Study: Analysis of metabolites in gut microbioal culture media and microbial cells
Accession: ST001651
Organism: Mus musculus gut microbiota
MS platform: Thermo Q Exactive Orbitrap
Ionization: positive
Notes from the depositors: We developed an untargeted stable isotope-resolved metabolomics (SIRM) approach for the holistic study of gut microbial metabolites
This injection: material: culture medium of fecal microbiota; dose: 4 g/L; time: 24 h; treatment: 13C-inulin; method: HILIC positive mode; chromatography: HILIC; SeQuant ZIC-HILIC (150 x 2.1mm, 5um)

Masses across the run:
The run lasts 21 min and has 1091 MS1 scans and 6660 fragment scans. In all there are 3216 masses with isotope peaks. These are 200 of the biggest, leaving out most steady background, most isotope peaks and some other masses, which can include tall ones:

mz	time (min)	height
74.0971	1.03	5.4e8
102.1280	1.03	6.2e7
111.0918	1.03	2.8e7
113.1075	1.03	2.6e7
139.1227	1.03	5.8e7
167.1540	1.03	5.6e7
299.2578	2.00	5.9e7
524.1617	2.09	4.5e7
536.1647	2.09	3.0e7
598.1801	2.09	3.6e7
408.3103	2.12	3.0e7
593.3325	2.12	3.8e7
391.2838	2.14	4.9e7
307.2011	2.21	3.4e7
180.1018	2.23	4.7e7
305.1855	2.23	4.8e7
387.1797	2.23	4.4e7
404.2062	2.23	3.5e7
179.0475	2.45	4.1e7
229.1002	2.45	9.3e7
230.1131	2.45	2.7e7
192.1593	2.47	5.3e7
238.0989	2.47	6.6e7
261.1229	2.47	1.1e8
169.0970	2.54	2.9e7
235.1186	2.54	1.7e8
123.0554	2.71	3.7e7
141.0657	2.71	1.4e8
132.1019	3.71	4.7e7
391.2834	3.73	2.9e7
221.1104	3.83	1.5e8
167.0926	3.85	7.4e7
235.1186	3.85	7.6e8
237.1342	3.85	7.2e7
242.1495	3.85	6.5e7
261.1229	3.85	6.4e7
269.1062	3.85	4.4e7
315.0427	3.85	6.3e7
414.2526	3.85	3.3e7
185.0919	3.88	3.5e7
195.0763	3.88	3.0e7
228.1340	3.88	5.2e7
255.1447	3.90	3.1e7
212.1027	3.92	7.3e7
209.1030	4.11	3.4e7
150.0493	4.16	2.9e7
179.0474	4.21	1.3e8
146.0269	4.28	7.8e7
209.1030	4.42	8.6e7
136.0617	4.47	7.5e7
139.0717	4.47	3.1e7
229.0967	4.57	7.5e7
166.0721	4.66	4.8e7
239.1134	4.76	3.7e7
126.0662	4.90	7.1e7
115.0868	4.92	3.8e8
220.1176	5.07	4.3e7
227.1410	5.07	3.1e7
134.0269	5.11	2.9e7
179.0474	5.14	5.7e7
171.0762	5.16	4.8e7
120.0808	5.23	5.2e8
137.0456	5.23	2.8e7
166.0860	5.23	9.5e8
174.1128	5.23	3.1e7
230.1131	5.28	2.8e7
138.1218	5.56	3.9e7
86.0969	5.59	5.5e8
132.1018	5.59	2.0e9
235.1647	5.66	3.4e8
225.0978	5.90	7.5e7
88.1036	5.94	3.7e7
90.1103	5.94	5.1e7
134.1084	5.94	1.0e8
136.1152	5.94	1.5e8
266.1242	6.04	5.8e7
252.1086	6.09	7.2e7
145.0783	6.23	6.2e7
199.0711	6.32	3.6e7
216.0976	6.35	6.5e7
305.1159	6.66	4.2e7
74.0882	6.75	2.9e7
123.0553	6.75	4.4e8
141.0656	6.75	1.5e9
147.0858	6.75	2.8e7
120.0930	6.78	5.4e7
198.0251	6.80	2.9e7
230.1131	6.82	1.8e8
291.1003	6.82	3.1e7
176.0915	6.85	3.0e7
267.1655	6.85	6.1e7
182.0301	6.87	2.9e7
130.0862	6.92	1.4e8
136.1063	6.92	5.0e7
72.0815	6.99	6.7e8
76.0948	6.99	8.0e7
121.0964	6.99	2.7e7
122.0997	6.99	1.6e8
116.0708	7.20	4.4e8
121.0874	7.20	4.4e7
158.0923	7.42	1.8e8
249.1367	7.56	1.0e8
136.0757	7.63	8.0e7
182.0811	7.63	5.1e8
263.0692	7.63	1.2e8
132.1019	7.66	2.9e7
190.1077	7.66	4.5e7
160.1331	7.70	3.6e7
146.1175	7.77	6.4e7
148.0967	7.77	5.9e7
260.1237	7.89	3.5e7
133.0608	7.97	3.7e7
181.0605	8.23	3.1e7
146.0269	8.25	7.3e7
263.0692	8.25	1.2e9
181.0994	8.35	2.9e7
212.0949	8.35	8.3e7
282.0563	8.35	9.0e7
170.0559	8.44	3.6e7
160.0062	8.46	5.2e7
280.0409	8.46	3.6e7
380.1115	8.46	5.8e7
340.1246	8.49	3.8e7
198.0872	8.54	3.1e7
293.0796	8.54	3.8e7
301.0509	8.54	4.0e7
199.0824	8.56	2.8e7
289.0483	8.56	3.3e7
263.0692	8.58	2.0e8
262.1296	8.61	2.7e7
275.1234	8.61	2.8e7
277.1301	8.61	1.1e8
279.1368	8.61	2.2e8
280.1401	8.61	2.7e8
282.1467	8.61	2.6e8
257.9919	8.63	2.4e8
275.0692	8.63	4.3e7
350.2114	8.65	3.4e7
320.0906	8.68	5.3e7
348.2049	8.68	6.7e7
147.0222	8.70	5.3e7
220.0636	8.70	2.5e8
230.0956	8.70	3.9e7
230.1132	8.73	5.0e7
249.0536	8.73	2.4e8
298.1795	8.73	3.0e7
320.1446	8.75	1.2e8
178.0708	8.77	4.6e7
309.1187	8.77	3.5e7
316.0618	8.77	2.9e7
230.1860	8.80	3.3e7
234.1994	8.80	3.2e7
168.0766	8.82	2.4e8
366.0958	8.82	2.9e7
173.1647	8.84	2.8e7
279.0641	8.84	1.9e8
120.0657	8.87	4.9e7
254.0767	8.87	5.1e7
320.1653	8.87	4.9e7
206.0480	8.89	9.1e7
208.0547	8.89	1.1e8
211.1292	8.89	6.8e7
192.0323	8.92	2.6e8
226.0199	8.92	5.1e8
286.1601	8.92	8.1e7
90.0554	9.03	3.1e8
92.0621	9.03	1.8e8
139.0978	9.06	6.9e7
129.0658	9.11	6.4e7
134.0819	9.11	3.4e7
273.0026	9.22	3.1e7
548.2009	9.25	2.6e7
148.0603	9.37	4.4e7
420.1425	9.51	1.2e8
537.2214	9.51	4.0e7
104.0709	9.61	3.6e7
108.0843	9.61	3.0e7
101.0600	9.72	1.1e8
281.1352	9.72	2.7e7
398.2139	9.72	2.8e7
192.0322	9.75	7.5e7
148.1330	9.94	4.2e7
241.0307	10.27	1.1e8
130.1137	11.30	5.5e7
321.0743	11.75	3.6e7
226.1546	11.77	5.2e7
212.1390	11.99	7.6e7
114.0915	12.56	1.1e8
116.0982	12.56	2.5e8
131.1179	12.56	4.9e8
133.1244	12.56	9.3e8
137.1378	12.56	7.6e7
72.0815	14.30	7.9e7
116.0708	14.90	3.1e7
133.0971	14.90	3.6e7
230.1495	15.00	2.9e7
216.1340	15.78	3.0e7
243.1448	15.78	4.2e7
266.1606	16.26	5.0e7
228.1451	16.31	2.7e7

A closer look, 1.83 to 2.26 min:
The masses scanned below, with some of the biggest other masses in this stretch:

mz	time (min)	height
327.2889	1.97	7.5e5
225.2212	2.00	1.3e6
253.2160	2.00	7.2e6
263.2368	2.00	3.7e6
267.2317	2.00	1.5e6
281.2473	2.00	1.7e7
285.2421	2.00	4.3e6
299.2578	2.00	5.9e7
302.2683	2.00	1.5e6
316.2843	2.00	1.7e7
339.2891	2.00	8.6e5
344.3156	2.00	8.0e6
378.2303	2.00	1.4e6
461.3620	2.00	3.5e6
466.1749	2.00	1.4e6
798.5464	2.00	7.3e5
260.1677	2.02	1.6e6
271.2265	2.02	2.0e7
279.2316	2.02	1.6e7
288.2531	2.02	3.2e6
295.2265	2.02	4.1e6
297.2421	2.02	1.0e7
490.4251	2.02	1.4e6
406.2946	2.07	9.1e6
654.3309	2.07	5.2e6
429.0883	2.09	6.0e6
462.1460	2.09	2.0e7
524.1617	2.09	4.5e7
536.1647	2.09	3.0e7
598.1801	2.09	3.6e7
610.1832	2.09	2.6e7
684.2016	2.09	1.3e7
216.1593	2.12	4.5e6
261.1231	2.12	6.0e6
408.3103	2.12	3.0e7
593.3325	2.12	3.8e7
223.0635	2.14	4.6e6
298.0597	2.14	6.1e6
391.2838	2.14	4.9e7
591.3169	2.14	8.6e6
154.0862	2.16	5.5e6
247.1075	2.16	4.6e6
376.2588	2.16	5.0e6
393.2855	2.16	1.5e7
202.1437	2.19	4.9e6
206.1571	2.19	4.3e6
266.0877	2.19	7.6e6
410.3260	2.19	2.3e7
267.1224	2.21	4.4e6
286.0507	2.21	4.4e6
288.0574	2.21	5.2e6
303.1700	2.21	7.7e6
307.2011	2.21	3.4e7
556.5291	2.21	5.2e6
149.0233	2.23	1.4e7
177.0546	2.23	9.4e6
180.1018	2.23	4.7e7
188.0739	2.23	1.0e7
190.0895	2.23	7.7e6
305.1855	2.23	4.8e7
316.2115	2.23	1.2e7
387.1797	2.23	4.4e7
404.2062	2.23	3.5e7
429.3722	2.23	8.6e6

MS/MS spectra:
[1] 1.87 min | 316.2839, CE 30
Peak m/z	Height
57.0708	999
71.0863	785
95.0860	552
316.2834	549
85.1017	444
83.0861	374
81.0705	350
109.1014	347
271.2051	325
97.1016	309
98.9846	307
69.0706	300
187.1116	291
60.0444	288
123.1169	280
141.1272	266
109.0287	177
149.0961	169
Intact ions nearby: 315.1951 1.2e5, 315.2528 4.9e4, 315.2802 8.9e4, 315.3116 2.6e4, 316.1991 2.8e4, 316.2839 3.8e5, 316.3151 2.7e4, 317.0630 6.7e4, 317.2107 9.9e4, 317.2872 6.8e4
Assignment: Composition C18H38NO3+; not identified further. Estimated probability 1.00.
Assigned peaks:
m/z 149.0961 C10H13O+
m/z 141.1272 C9H17O+
m/z 123.1169 C9H15+
m/z 109.1014 C8H13+
m/z 97.1016 C7H13+
m/z 95.0860 C7H11+
m/z 85.1017 C6H13+
m/z 83.0861 C6H11+
m/z 81.0705 C6H9+
m/z 71.0863 C5H11+
m/z 69.0706 C5H9+
m/z 57.0708 C4H9+

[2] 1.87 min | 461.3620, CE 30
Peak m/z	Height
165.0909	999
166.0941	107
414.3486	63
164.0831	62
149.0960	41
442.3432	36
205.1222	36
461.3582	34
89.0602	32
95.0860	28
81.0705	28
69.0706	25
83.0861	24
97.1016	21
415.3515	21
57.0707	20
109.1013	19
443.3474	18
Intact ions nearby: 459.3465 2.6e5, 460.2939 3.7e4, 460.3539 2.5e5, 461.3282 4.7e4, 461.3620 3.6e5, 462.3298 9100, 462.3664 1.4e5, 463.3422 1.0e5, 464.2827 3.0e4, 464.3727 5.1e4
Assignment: Ion formula probably C29H49O4+. Estimated probability 0.69. Likely class: Prenol lipids.
Assigned peaks:
m/z 461.3582 precursor
m/z 165.0909 C10H13O2+
m/z 149.0960 C10H13O+

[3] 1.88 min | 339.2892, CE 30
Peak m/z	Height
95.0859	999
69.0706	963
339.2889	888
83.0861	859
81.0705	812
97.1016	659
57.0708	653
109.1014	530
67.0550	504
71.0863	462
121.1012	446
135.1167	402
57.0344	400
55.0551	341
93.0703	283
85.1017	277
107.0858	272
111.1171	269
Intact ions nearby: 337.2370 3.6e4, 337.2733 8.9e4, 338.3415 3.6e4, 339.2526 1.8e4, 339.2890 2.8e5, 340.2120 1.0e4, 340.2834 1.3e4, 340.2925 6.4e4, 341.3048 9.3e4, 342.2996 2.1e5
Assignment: Ion C21H39O3+, likely [M+H-H2O]+ of C21H40O4; structure open. Estimated probability 0.97.
Assigned peaks:
m/z 339.2889 precursor
m/z 135.1167 C10H15+
m/z 121.1012 C9H13+
m/z 111.1171 C8H15+
m/z 109.1014 C8H13+
m/z 107.0858 C8H11+
m/z 97.1016 C7H13+
m/z 95.0859 C7H11+
m/z 93.0703 C7H9+
m/z 85.1017 C6H13+
m/z 83.0861 C6H11+
m/z 81.0705 C6H9+
m/z 71.0863 C5H11+
m/z 69.0706 C5H9+
m/z 67.0550 C5H7+
m/z 57.0708 C4H9+
m/z 57.0344 C3H5O+
m/z 55.0551 C4H7+

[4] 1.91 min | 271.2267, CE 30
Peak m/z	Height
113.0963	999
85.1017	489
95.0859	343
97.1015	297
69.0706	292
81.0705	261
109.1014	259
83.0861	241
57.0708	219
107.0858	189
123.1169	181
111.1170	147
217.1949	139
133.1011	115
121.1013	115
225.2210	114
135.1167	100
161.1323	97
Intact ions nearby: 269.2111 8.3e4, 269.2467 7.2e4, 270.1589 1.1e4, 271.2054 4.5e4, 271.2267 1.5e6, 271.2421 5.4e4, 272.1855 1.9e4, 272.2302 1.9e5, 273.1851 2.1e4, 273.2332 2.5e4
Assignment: Level 3: related to FA 14:1, with +C2H4O (+44.0262 Da). Likely C16H30O3, observed as [M+H]+. The formula is firmer than the structure.
Assigned peaks:
m/z 135.1167 C10H15+
m/z 123.1169 C9H15+
m/z 121.1013 C9H13+
m/z 113.0963 C7H13O+
m/z 111.1170 C8H15+
m/z 109.1014 C8H13+
m/z 107.0858 C8H11+
m/z 97.1015 C7H13+
m/z 95.0859 C7H11+
m/z 85.1017 C6H13+
m/z 83.0861 C6H11+
m/z 81.0705 C6H9+
m/z 69.0706 C5H9+
m/z 57.0708 C4H9+

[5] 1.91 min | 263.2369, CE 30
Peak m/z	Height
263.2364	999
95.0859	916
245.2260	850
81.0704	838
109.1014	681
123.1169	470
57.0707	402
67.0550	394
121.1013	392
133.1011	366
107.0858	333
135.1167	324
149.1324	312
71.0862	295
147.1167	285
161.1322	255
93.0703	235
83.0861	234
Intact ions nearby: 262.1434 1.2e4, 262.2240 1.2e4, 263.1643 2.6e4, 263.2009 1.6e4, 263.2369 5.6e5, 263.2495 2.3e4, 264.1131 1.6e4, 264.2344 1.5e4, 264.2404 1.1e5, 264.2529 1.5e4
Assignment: Comes out with scan 1, and together they fit one molecule, C18H34O3, as [M+NH4]+ there and [M+H-2H2O]+ here. That would make the ion C18H31O+.
Assigned peaks:
m/z 263.2364 precursor
m/z 245.2260 C18H29+
m/z 161.1322 C12H17+
m/z 149.1324 C11H17+
m/z 147.1167 C11H15+
m/z 135.1167 C10H15+
m/z 133.1011 C10H13+
m/z 123.1169 C9H15+
m/z 121.1013 C9H13+
m/z 109.1014 C8H13+
m/z 107.0858 C8H11+
m/z 95.0859 C7H11+
m/z 93.0703 C7H9+
m/z 83.0861 C6H11+
m/z 81.0704 C6H9+
m/z 71.0862 C5H11+
m/z 67.0550 C5H7+
m/z 57.0707 C4H9+

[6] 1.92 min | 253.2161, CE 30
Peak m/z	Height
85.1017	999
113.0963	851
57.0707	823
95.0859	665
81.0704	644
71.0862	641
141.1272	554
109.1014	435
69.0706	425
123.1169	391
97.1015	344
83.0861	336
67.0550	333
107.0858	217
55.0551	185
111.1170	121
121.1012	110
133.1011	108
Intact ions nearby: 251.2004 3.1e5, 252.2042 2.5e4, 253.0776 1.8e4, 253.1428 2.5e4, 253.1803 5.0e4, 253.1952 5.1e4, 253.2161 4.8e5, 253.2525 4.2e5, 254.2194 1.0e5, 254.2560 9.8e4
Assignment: Comes out with scan 4, and together they fit one molecule, C16H30O3, as [M+H]+ there and [M+H-H2O]+ here. So this ion is probably C16H29O2+.
Assigned peaks:
m/z 141.1272 C9H17O+
m/z 133.1011 C10H13+
m/z 123.1169 C9H15+
m/z 121.1012 C9H13+
m/z 113.0963 C7H13O+
m/z 111.1170 C8H15+
m/z 109.1014 C8H13+
m/z 107.0858 C8H11+
m/z 97.1015 C7H13+
m/z 95.0859 C7H11+
m/z 85.1017 C6H13+
m/z 83.0861 C6H11+
m/z 81.0704 C6H9+
m/z 71.0862 C5H11+
m/z 69.0706 C5H9+
m/z 67.0550 C5H7+
m/z 57.0707 C4H9+
m/z 55.0551 C4H7+

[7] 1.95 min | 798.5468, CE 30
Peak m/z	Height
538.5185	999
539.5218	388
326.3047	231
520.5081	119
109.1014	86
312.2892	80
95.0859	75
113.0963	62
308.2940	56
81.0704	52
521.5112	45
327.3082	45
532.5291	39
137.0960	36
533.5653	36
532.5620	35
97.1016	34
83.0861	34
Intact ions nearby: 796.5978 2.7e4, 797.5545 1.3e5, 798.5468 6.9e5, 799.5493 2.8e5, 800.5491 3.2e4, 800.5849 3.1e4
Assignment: A weak lead: PI-Cer 34:0;O3, C40H80NO12P, [M+H]+. Estimated probability 0.59.
Assigned peaks:
m/z 538.5185 C34H68NO3+
m/z 520.5081 C34H66NO2+
m/z 326.3047 C20H40NO2+
m/z 312.2892 C19H38NO2+
m/z 308.2940 C20H38NO+
m/z 113.0963 C7H13O+
m/z 109.1014 C8H13+
m/z 95.0859 C7H11+
m/z 81.0704 C6H9+

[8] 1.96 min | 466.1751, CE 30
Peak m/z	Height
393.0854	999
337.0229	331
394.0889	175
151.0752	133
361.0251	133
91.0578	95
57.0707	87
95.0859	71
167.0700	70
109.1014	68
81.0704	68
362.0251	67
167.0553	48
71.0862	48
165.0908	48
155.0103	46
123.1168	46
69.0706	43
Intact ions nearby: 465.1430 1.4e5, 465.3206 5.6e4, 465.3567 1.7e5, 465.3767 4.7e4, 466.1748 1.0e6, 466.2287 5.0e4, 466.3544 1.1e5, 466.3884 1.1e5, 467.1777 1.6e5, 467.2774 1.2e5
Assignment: Fragments with one fitting formula: 109.1014 C8H13+, 95.0859 C7H11+, 81.0704 C6H9+. No formula scored well. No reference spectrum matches.

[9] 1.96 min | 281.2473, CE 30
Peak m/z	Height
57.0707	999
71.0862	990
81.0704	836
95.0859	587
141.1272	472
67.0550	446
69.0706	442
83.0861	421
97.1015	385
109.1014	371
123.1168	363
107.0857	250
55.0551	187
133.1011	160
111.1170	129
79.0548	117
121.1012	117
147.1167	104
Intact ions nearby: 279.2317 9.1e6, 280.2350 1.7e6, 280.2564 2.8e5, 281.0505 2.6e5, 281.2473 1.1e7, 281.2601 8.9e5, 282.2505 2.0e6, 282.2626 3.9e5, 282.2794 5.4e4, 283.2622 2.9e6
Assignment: Comes out with scan 1, and the two masses fit one molecule, C18H34O3, as [M+NH4]+ there and [M+H-H2O]+ here. So this ion is probably C18H33O2+.
Assigned peaks:
m/z 147.1167 C11H15+
m/z 141.1272 C9H17O+
m/z 133.1011 C10H13+
m/z 123.1168 C9H15+
m/z 121.1012 C9H13+
m/z 111.1170 C8H15+
m/z 109.1014 C8H13+
m/z 107.0857 C8H11+
m/z 97.1015 C7H13+
m/z 95.0859 C7H11+
m/z 83.0861 C6H11+
m/z 81.0704 C6H9+
m/z 79.0548 C6H7+
m/z 71.0862 C5H11+
m/z 69.0706 C5H9+
m/z 67.0550 C5H7+
m/z 57.0707 C4H9+
m/z 55.0551 C4H7+

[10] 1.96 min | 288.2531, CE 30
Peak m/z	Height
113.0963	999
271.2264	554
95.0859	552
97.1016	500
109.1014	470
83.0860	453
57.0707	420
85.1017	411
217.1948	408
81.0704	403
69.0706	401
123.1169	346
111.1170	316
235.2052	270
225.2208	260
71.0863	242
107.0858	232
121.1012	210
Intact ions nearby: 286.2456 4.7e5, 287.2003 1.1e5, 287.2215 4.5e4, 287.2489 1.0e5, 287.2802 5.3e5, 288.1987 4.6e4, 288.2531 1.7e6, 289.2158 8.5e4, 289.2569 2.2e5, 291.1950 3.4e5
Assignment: Comes out with scan 4, and the two masses fit one molecule, C16H30O3, as [M+H]+ there and [M+NH4]+ here. That would make the ion C16H34NO3+.
Assigned peaks:
m/z 271.2264 C16H31O3+
m/z 235.2052 C16H27O+
m/z 225.2208 C15H29O+
m/z 217.1948 C16H25+
m/z 123.1169 C9H15+
m/z 121.1012 C9H13+
m/z 113.0963 C7H13O+
m/z 111.1170 C8H15+
m/z 109.1014 C8H13+
m/z 107.0858 C8H11+
m/z 97.1016 C7H13+
m/z 95.0859 C7H11+
m/z 85.1017 C6H13+
m/z 83.0860 C6H11+
m/z 81.0704 C6H9+
m/z 71.0863 C5H11+
m/z 69.0706 C5H9+
m/z 57.0707 C4H9+

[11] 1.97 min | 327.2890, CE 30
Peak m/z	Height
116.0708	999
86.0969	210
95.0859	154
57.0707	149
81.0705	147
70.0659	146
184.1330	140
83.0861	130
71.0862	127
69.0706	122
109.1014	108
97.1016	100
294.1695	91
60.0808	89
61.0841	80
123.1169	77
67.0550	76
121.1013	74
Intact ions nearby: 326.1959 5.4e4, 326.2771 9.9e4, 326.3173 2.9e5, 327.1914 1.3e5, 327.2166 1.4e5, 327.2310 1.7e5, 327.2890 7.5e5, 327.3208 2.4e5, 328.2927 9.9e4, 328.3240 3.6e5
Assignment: Fragments with one fitting formula: 123.1169 C9H15+, 121.1013 C9H13+, 116.0708 C5H10NO2+, 109.1014 C8H13+, 97.1016 C7H13+, 95.0859 C7H11+, 86.0969 C5H12N+, 83.0861 C6H11+, 81.0705 C6H9+, 71.0862 C5H11+, 70.0659 C4H8N+, 69.0706 C5H9+, 60.0808 C3H10N+. Commonly read as 86.0969 (leucine or isoleucine immonium), though other structures fit. No formula scored well. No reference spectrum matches.

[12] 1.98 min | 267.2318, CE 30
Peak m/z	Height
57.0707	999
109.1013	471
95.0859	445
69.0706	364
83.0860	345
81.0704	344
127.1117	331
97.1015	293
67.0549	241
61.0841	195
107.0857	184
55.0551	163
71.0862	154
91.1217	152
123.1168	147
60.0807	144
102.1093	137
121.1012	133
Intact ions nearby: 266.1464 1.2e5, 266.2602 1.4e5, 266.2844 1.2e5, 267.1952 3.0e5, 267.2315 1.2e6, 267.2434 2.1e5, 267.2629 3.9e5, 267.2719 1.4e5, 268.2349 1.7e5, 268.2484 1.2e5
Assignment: Composition C17H31O2+; not identified further. Estimated probability 1.00.
Ranked candidates for C17H32O3 [M+H-H2O]+:
10-oxoheptadecanoic acid, CCCCCCCC(=O)CCCCCCCCC(=O)O (in silico): 0.13
13-oxoheptadecanoic acid, CCCCC(=O)CCCCCCCCCCCC(=O)O: 0.04
other: 0.83
Assigned peaks:
m/z 127.1117 C8H15O+
m/z 123.1168 C9H15+
m/z 121.1012 C9H13+
m/z 109.1013 C8H13+
m/z 107.0857 C8H11+
m/z 97.1015 C7H13+
m/z 95.0859 C7H11+
m/z 83.0860 C6H11+
m/z 81.0704 C6H9+
m/z 71.0862 C5H11+
m/z 69.0706 C5H9+
m/z 67.0549 C5H7+
m/z 57.0707 C4H9+
m/z 55.0551 C4H7+

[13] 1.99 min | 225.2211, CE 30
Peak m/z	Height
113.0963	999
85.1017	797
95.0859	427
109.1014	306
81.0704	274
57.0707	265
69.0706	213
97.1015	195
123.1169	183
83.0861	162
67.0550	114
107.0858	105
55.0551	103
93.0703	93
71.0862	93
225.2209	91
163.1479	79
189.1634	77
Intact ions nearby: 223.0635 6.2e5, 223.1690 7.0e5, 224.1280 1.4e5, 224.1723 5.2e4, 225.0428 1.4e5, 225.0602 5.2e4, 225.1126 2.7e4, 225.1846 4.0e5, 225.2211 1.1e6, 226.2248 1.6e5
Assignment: Comes out with scan 4, whose fragments include this mass, so it may be a piece broken off in the ion source. From this scan alone: Composition C15H29O+; not identified further. Estimated probability 0.99.
Assigned peaks:
m/z 225.2209 precursor
m/z 163.1479 C12H19+
m/z 123.1169 C9H15+
m/z 113.0963 C7H13O+
m/z 109.1014 C8H13+
m/z 107.0858 C8H11+
m/z 97.1015 C7H13+
m/z 95.0859 C7H11+
m/z 93.0703 C7H9+
m/z 85.1017 C6H13+
m/z 83.0861 C6H11+
m/z 81.0704 C6H9+
m/z 71.0862 C5H11+
m/z 69.0706 C5H9+
m/z 67.0550 C5H7+
m/z 57.0707 C4H9+
m/z 55.0551 C4H7+

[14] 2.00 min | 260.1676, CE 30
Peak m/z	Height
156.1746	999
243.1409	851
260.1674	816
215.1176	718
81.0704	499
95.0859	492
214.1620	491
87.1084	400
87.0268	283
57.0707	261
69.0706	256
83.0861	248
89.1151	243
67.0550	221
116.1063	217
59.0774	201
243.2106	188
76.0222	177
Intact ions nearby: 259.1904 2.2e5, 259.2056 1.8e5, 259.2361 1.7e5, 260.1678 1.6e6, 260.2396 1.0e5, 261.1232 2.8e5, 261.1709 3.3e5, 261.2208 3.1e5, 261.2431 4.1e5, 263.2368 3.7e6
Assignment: Ion formula probably C13H26NO2S+. Estimated probability 0.66.
Ranked candidates:
4-hydroxy-5-methyl-5-octylthiophen-2-one, CCCCCCCCC1(C)SC(=O)C=C1O as [M+NH4]+: 0.14
2-nonyl-1,3-thiazolidine-4-carboxylic acid, CCCCCCCCCC1NC(C(=O)O)CS1 as [M+H]+: 0.08
other: 0.78
Assigned peaks:
m/z 260.1674 precursor
m/z 243.1409 C13H23O2S+
m/z 214.1620 C12H24NS+
m/z 156.1746 C10H22N+
m/z 116.1063 C6H14NO+
m/z 95.0859 C7H11+
m/z 87.0268 C4H7S+
m/z 83.0861 C6H11+
m/z 81.0704 C6H9+
m/z 76.0222 C2H6NS+
m/z 69.0706 C5H9+
m/z 67.0550 C5H7+
m/z 57.0707 C4H9+

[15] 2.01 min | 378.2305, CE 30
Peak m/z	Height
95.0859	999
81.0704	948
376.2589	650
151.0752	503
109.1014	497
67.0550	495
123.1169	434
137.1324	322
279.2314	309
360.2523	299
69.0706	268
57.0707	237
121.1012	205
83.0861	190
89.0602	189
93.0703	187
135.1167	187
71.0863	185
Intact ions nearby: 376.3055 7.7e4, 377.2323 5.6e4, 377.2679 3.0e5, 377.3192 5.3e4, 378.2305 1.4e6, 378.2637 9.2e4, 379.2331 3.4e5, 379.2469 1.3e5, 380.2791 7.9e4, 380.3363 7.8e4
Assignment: Ion C18H36NO5S+, likely [M+NH4]+ of C18H32O5S; structure open. Estimated probability 0.76.
Assigned peaks:
m/z 279.2314 C18H31O2+
m/z 151.0752 C9H11O2+
m/z 137.1324 C10H17+
m/z 135.1167 C10H15+
m/z 123.1169 C9H15+
m/z 121.1012 C9H13+
m/z 109.1014 C8H13+
m/z 95.0859 C7H11+
m/z 93.0703 C7H9+
m/z 83.0861 C6H11+
m/z 81.0704 C6H9+
m/z 71.0863 C5H11+
m/z 69.0706 C5H9+
m/z 67.0550 C5H7+
m/z 57.0707 C4H9+

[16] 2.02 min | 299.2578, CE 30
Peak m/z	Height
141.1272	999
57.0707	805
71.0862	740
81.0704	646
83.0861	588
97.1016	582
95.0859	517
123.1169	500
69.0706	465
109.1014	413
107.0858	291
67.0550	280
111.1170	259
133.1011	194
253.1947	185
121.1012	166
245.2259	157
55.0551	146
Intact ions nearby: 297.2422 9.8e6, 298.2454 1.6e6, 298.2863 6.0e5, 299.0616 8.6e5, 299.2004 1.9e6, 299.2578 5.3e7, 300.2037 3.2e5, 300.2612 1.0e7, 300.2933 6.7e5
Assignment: Appears at about the same time as scan 1, and together they fit one molecule, C18H34O3, as [M+NH4]+ there and [M+H]+ here. The ion is then C18H35O3+.
Assigned peaks:
m/z 245.2259 C18H29+
m/z 141.1272 C9H17O+
m/z 133.1011 C10H13+
m/z 123.1169 C9H15+
m/z 121.1012 C9H13+
m/z 111.1170 C8H15+
m/z 109.1014 C8H13+
m/z 107.0858 C8H11+
m/z 97.1016 C7H13+
m/z 95.0859 C7H11+
m/z 83.0861 C6H11+
m/z 81.0704 C6H9+
m/z 71.0862 C5H11+
m/z 69.0706 C5H9+
m/z 67.0550 C5H7+
m/z 57.0707 C4H9+
m/z 55.0551 C4H7+

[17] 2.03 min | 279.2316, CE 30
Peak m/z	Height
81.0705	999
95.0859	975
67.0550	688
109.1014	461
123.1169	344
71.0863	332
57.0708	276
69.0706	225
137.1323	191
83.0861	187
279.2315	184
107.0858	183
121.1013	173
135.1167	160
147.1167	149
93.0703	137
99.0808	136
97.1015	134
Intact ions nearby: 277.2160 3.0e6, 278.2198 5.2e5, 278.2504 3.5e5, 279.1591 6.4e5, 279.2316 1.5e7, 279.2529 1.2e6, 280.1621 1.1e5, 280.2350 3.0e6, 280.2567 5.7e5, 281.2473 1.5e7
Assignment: Composition C18H31O2+; not identified further. Estimated probability 1.00. Likely class: Fatty Acyls.
Assigned peaks:
m/z 279.2315 precursor
m/z 147.1167 C11H15+
m/z 137.1323 C10H17+
m/z 135.1167 C10H15+
m/z 123.1169 C9H15+
m/z 121.1013 C9H13+
m/z 109.1014 C8H13+
m/z 107.0858 C8H11+
m/z 99.0808 C6H11O+
m/z 97.1015 C7H13+
m/z 95.0859 C7H11+
m/z 93.0703 C7H9+
m/z 83.0861 C6H11+
m/z 81.0705 C6H9+
m/z 71.0863 C5H11+
m/z 69.0706 C5H9+
m/z 67.0550 C5H7+
m/z 57.0708 C4H9+

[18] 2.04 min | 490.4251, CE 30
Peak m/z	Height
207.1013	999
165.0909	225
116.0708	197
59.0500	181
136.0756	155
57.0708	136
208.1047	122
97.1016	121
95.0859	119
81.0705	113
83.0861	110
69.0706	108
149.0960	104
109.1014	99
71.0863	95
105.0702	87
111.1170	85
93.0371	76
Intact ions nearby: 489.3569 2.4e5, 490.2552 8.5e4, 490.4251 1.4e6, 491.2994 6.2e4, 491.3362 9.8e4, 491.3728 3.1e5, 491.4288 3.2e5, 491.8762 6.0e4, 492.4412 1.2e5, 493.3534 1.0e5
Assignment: Composition C31H56NO3+; not identified further. Estimated probability 1.00.
Assigned peaks:
m/z 207.1013 C12H15O3+
m/z 165.0909 C10H13O2+
m/z 149.0960 C10H13O+
m/z 111.1170 C8H15+
m/z 109.1014 C8H13+
m/z 105.0702 C8H9+
m/z 97.1016 C7H13+
m/z 95.0859 C7H11+
m/z 83.0861 C6H11+
m/z 81.0705 C6H9+
m/z 71.0863 C5H11+
m/z 69.0706 C5H9+
m/z 59.0500 C3H7O+
m/z 57.0708 C4H9+

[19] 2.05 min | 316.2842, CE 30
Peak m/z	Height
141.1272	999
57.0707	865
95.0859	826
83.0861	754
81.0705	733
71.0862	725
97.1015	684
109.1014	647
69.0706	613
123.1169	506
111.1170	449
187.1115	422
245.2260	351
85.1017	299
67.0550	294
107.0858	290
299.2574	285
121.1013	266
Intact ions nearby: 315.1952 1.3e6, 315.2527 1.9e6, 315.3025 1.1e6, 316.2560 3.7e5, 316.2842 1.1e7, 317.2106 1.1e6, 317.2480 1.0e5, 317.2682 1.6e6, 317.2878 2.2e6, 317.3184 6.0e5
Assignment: Ion C18H38NO3+, likely [M+NH4]+ of C18H34O3; structure open. Estimated probability 0.95.
Assigned peaks:
m/z 299.2574 C18H35O3+
m/z 245.2260 C18H29+
m/z 141.1272 C9H17O+
m/z 123.1169 C9H15+
m/z 121.1013 C9H13+
m/z 111.1170 C8H15+
m/z 109.1014 C8H13+
m/z 107.0858 C8H11+
m/z 97.1015 C7H13+
m/z 95.0859 C7H11+
m/z 85.1017 C6H13+
m/z 83.0861 C6H11+
m/z 81.0705 C6H9+
m/z 71.0862 C5H11+
m/z 69.0706 C5H9+
m/z 67.0550 C5H7+
m/z 57.0707 C4H9+

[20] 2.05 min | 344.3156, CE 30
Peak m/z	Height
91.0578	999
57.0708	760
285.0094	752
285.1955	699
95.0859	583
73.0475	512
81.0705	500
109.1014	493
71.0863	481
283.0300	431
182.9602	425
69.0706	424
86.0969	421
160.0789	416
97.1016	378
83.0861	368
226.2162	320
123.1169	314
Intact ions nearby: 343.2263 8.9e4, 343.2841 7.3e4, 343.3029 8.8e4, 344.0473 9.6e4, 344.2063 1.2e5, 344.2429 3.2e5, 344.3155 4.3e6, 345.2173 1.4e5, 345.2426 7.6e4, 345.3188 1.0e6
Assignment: Composition C20H42NO3+; not identified further. Estimated probability 0.91.
Assigned peaks:
m/z 226.2162 C14H28NO+
m/z 123.1169 C9H15+
m/z 109.1014 C8H13+
m/z 97.1016 C7H13+
m/z 95.0859 C7H11+
m/z 83.0861 C6H11+
m/z 81.0705 C6H9+
m/z 71.0863 C5H11+
m/z 69.0706 C5H9+
m/z 57.0708 C4H9+

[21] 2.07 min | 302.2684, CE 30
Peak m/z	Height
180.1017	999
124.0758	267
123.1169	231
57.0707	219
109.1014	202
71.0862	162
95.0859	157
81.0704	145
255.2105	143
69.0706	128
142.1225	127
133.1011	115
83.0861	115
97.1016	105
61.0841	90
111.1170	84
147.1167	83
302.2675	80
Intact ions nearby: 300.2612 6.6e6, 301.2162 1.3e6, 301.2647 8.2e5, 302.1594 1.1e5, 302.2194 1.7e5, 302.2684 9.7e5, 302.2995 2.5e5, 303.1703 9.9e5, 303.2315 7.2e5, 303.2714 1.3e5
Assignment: Ion formula probably C17H36NO3+. This spectrum alone may not be enough to confirm it. Estimated probability 0.82.
Assigned peaks:
m/z 302.2675 precursor
m/z 147.1167 C11H15+
m/z 133.1011 C10H13+
m/z 123.1169 C9H15+
m/z 111.1170 C8H15+
m/z 109.1014 C8H13+
m/z 97.1016 C7H13+
m/z 95.0859 C7H11+
m/z 83.0861 C6H11+
m/z 81.0704 C6H9+
m/z 71.0862 C5H11+
m/z 69.0706 C5H9+
m/z 57.0707 C4H9+

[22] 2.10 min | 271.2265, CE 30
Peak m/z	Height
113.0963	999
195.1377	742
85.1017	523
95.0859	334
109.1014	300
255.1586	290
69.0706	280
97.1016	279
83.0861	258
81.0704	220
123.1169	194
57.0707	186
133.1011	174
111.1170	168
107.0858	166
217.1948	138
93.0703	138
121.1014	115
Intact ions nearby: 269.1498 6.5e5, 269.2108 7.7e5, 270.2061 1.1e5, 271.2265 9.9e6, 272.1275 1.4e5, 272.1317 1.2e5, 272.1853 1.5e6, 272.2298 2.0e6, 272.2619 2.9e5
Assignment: Neutral losses: 3 H2O to 217.1948. Fragments with one fitting formula: 123.1169 C9H15+, 113.0963 C7H13O+, 111.1170 C8H15+, 109.1014 C8H13+, 97.1016 C7H13+, 95.0859 C7H11+, 85.1017 C6H13+, 83.0861 C6H11+, 81.0704 C6H9+, 69.0706 C5H9+. No formula scored well. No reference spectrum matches.

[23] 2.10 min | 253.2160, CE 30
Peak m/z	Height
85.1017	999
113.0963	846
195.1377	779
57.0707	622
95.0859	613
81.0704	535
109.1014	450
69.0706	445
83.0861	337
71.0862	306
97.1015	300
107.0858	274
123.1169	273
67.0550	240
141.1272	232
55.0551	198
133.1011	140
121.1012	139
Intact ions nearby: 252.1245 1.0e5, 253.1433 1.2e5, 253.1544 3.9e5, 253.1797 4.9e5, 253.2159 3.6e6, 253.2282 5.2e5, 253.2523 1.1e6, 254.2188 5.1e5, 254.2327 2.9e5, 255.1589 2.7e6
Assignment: Elutes with scan 4, and the two masses fit one molecule, C16H30O3, as [M+H]+ there and [M+H-H2O]+ here. The ion is then C16H29O2+.
Assigned peaks:
m/z 195.1377 C12H19O2+
m/z 141.1272 C9H17O+
m/z 133.1011 C10H13+
m/z 123.1169 C9H15+
m/z 121.1012 C9H13+
m/z 113.0963 C7H13O+
m/z 109.1014 C8H13+
m/z 107.0858 C8H11+
m/z 97.1015 C7H13+
m/z 95.0859 C7H11+
m/z 85.1017 C6H13+
m/z 83.0861 C6H11+
m/z 81.0704 C6H9+
m/z 71.0862 C5H11+
m/z 69.0706 C5H9+
m/z 67.0550 C5H7+
m/z 57.0707 C4H9+
m/z 55.0551 C4H7+

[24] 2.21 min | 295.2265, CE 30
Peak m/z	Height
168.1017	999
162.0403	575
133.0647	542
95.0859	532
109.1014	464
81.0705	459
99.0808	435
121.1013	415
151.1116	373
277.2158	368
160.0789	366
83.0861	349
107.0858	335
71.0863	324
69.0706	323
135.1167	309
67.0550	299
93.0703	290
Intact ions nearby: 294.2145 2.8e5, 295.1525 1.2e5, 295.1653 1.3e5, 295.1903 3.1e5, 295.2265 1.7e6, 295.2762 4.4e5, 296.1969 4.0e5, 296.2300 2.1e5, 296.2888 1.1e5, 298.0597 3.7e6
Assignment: Neutral losses: H2O to 277.2158. Fragments with one fitting formula: 151.1116 C10H15O+, 135.1167 C10H15+, 121.1013 C9H13+, 109.1014 C8H13+, 107.0858 C8H11+, 99.0808 C6H11O+, 95.0859 C7H11+, 93.0703 C7H9+, 83.0861 C6H11+, 81.0705 C6H9+, 71.0863 C5H11+, 69.0706 C5H9+. No formula scored well. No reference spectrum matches.

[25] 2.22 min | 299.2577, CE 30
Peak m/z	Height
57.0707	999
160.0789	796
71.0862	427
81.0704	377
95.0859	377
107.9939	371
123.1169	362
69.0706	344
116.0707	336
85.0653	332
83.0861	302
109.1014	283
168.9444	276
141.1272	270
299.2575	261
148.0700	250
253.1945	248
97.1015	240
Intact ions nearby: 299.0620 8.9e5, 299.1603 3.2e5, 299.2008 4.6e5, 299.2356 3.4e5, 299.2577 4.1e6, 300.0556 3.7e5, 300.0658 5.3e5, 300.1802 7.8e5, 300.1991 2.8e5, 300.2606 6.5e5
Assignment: Appears at about the same time as scan 19, and the two masses fit one molecule, C18H34O3, as [M+NH4]+ there and [M+H]+ here. Going by this scan only: Fragments with one fitting formula: 141.1272 C9H17O+, 123.1169 C9H15+, 109.1014 C8H13+, 97.1015 C7H13+, 95.0859 C7H11+, 85.0653 C5H9O+, 83.0861 C6H11+, 81.0704 C6H9+, 71.0862 C5H11+, 69.0706 C5H9+. No formula scored well. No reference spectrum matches.

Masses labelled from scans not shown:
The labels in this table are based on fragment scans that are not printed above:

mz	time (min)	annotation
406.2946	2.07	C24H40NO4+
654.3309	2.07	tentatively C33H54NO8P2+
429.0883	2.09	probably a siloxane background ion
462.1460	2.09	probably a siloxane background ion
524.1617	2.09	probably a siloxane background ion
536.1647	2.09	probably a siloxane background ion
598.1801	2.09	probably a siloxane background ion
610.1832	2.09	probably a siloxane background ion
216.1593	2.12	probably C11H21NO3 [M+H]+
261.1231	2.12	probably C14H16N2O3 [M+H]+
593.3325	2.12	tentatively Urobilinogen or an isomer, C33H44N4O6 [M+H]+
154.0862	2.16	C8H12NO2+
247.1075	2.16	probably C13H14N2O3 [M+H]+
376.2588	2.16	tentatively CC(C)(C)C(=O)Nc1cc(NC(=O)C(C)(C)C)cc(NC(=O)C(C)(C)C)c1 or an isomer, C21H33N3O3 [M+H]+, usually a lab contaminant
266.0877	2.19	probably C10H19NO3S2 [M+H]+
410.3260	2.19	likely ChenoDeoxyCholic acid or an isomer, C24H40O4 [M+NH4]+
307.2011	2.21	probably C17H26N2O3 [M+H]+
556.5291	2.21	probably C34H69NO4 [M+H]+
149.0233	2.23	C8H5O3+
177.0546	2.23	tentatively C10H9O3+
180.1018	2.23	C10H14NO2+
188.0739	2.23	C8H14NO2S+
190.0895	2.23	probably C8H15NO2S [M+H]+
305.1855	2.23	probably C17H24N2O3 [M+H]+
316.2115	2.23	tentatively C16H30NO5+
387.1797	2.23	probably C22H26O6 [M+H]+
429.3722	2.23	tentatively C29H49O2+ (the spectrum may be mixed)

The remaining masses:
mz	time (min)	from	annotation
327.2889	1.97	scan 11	unlabelled
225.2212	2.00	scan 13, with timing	C15H29O+, probably an in-source fragment of the molecule that gives 271.2265 (C16H30O3)
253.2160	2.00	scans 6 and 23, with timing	probably [M+H-H2O]+ of the molecule that gives 271.2265 (C16H30O3)
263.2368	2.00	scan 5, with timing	probably [M+H-2H2O]+ of the molecule that gives 299.2578 (C18H34O3)
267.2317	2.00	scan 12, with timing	probably [M+H-H2O]+ of the molecule that gives 302.2683 (tentatively C17H32O3)
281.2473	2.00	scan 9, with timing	probably [M+H-H2O]+ of the molecule that gives 299.2578 (C18H34O3)
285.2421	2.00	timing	probably [M+H]+ of the molecule that gives 302.2683 (tentatively C17H32O3)
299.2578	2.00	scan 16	C18H35O3+, which with 316.2843, 281.2473 and 263.2368 fits [M+H]+ of C18H34O3
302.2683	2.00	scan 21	tentatively C17H36NO3+, which with 285.2421 and 267.2317 fits [M+NH4]+ of C17H32O3
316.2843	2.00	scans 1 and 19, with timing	probably [M+NH4]+ of the molecule that gives 299.2578 (C18H34O3)
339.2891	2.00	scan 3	probably C21H40O4 [M+H-H2O]+
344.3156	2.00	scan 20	C20H42NO3+
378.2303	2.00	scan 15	probably C18H32O5S [M+NH4]+
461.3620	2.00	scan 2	tentatively C29H49O4+
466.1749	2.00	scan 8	unlabelled
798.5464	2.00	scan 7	tentatively PI-Cer 34:0;O3, C40H80NO12P [M+H]+
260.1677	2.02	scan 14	tentatively C13H26NO2S+
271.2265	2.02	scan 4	probably C16H30O3 [M+H]+
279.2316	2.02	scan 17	C18H31O2+
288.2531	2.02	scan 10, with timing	probably [M+NH4]+ of the molecule that gives 271.2265 (C16H30O3)
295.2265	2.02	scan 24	unlabelled
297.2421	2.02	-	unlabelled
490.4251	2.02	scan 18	C31H56NO3+
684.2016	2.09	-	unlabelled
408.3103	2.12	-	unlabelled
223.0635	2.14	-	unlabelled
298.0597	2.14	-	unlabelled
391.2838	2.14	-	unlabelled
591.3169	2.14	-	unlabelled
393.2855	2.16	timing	probably [M+NH4]+ of the molecule that gives 376.2588 (C21H33N3O3), usually a lab contaminant
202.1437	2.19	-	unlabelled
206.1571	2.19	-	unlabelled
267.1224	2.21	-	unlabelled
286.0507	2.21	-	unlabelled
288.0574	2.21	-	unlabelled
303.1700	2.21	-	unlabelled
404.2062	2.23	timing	probably [M+NH4]+ of the molecule that gives 387.1797 (C22H26O6)

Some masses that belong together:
- At 2.00 min, 4 masses probably come from one molecule, C18H34O3: 299.2578 [M+H]+, 316.2843 [M+NH4]+, 281.2473 [M+H-H2O]+ and 263.2368 [M+H-2H2O]+.
- At 2.00 min, 3 masses probably come from one molecule, C17H32O3: 302.2683 [M+NH4]+, 285.2421 [M+H]+ and 267.2317 [M+H-H2O]+.
- At 2.02 min, 4 masses probably come from one molecule, C16H30O3: 271.2265 [M+H]+, 288.2531 [M+NH4]+, 253.2160 [M+H-H2O]+ and 225.2212 fragment.
- At 2.16 min, 2 masses probably come from one molecule, tentatively CC(C)(C)C(=O)Nc1cc(NC(=O)C(C)(C)C)cc(NC(=O)C(C)(C)C)c1 or an isomer (C21H33N3O3), usually a lab contaminant: 376.2588 [M+H]+ and 393.2855 [M+NH4]+.
- At 2.23 min, 2 masses probably come from one molecule, C22H26O6: 387.1797 [M+H]+ and 404.2062 [M+NH4]+.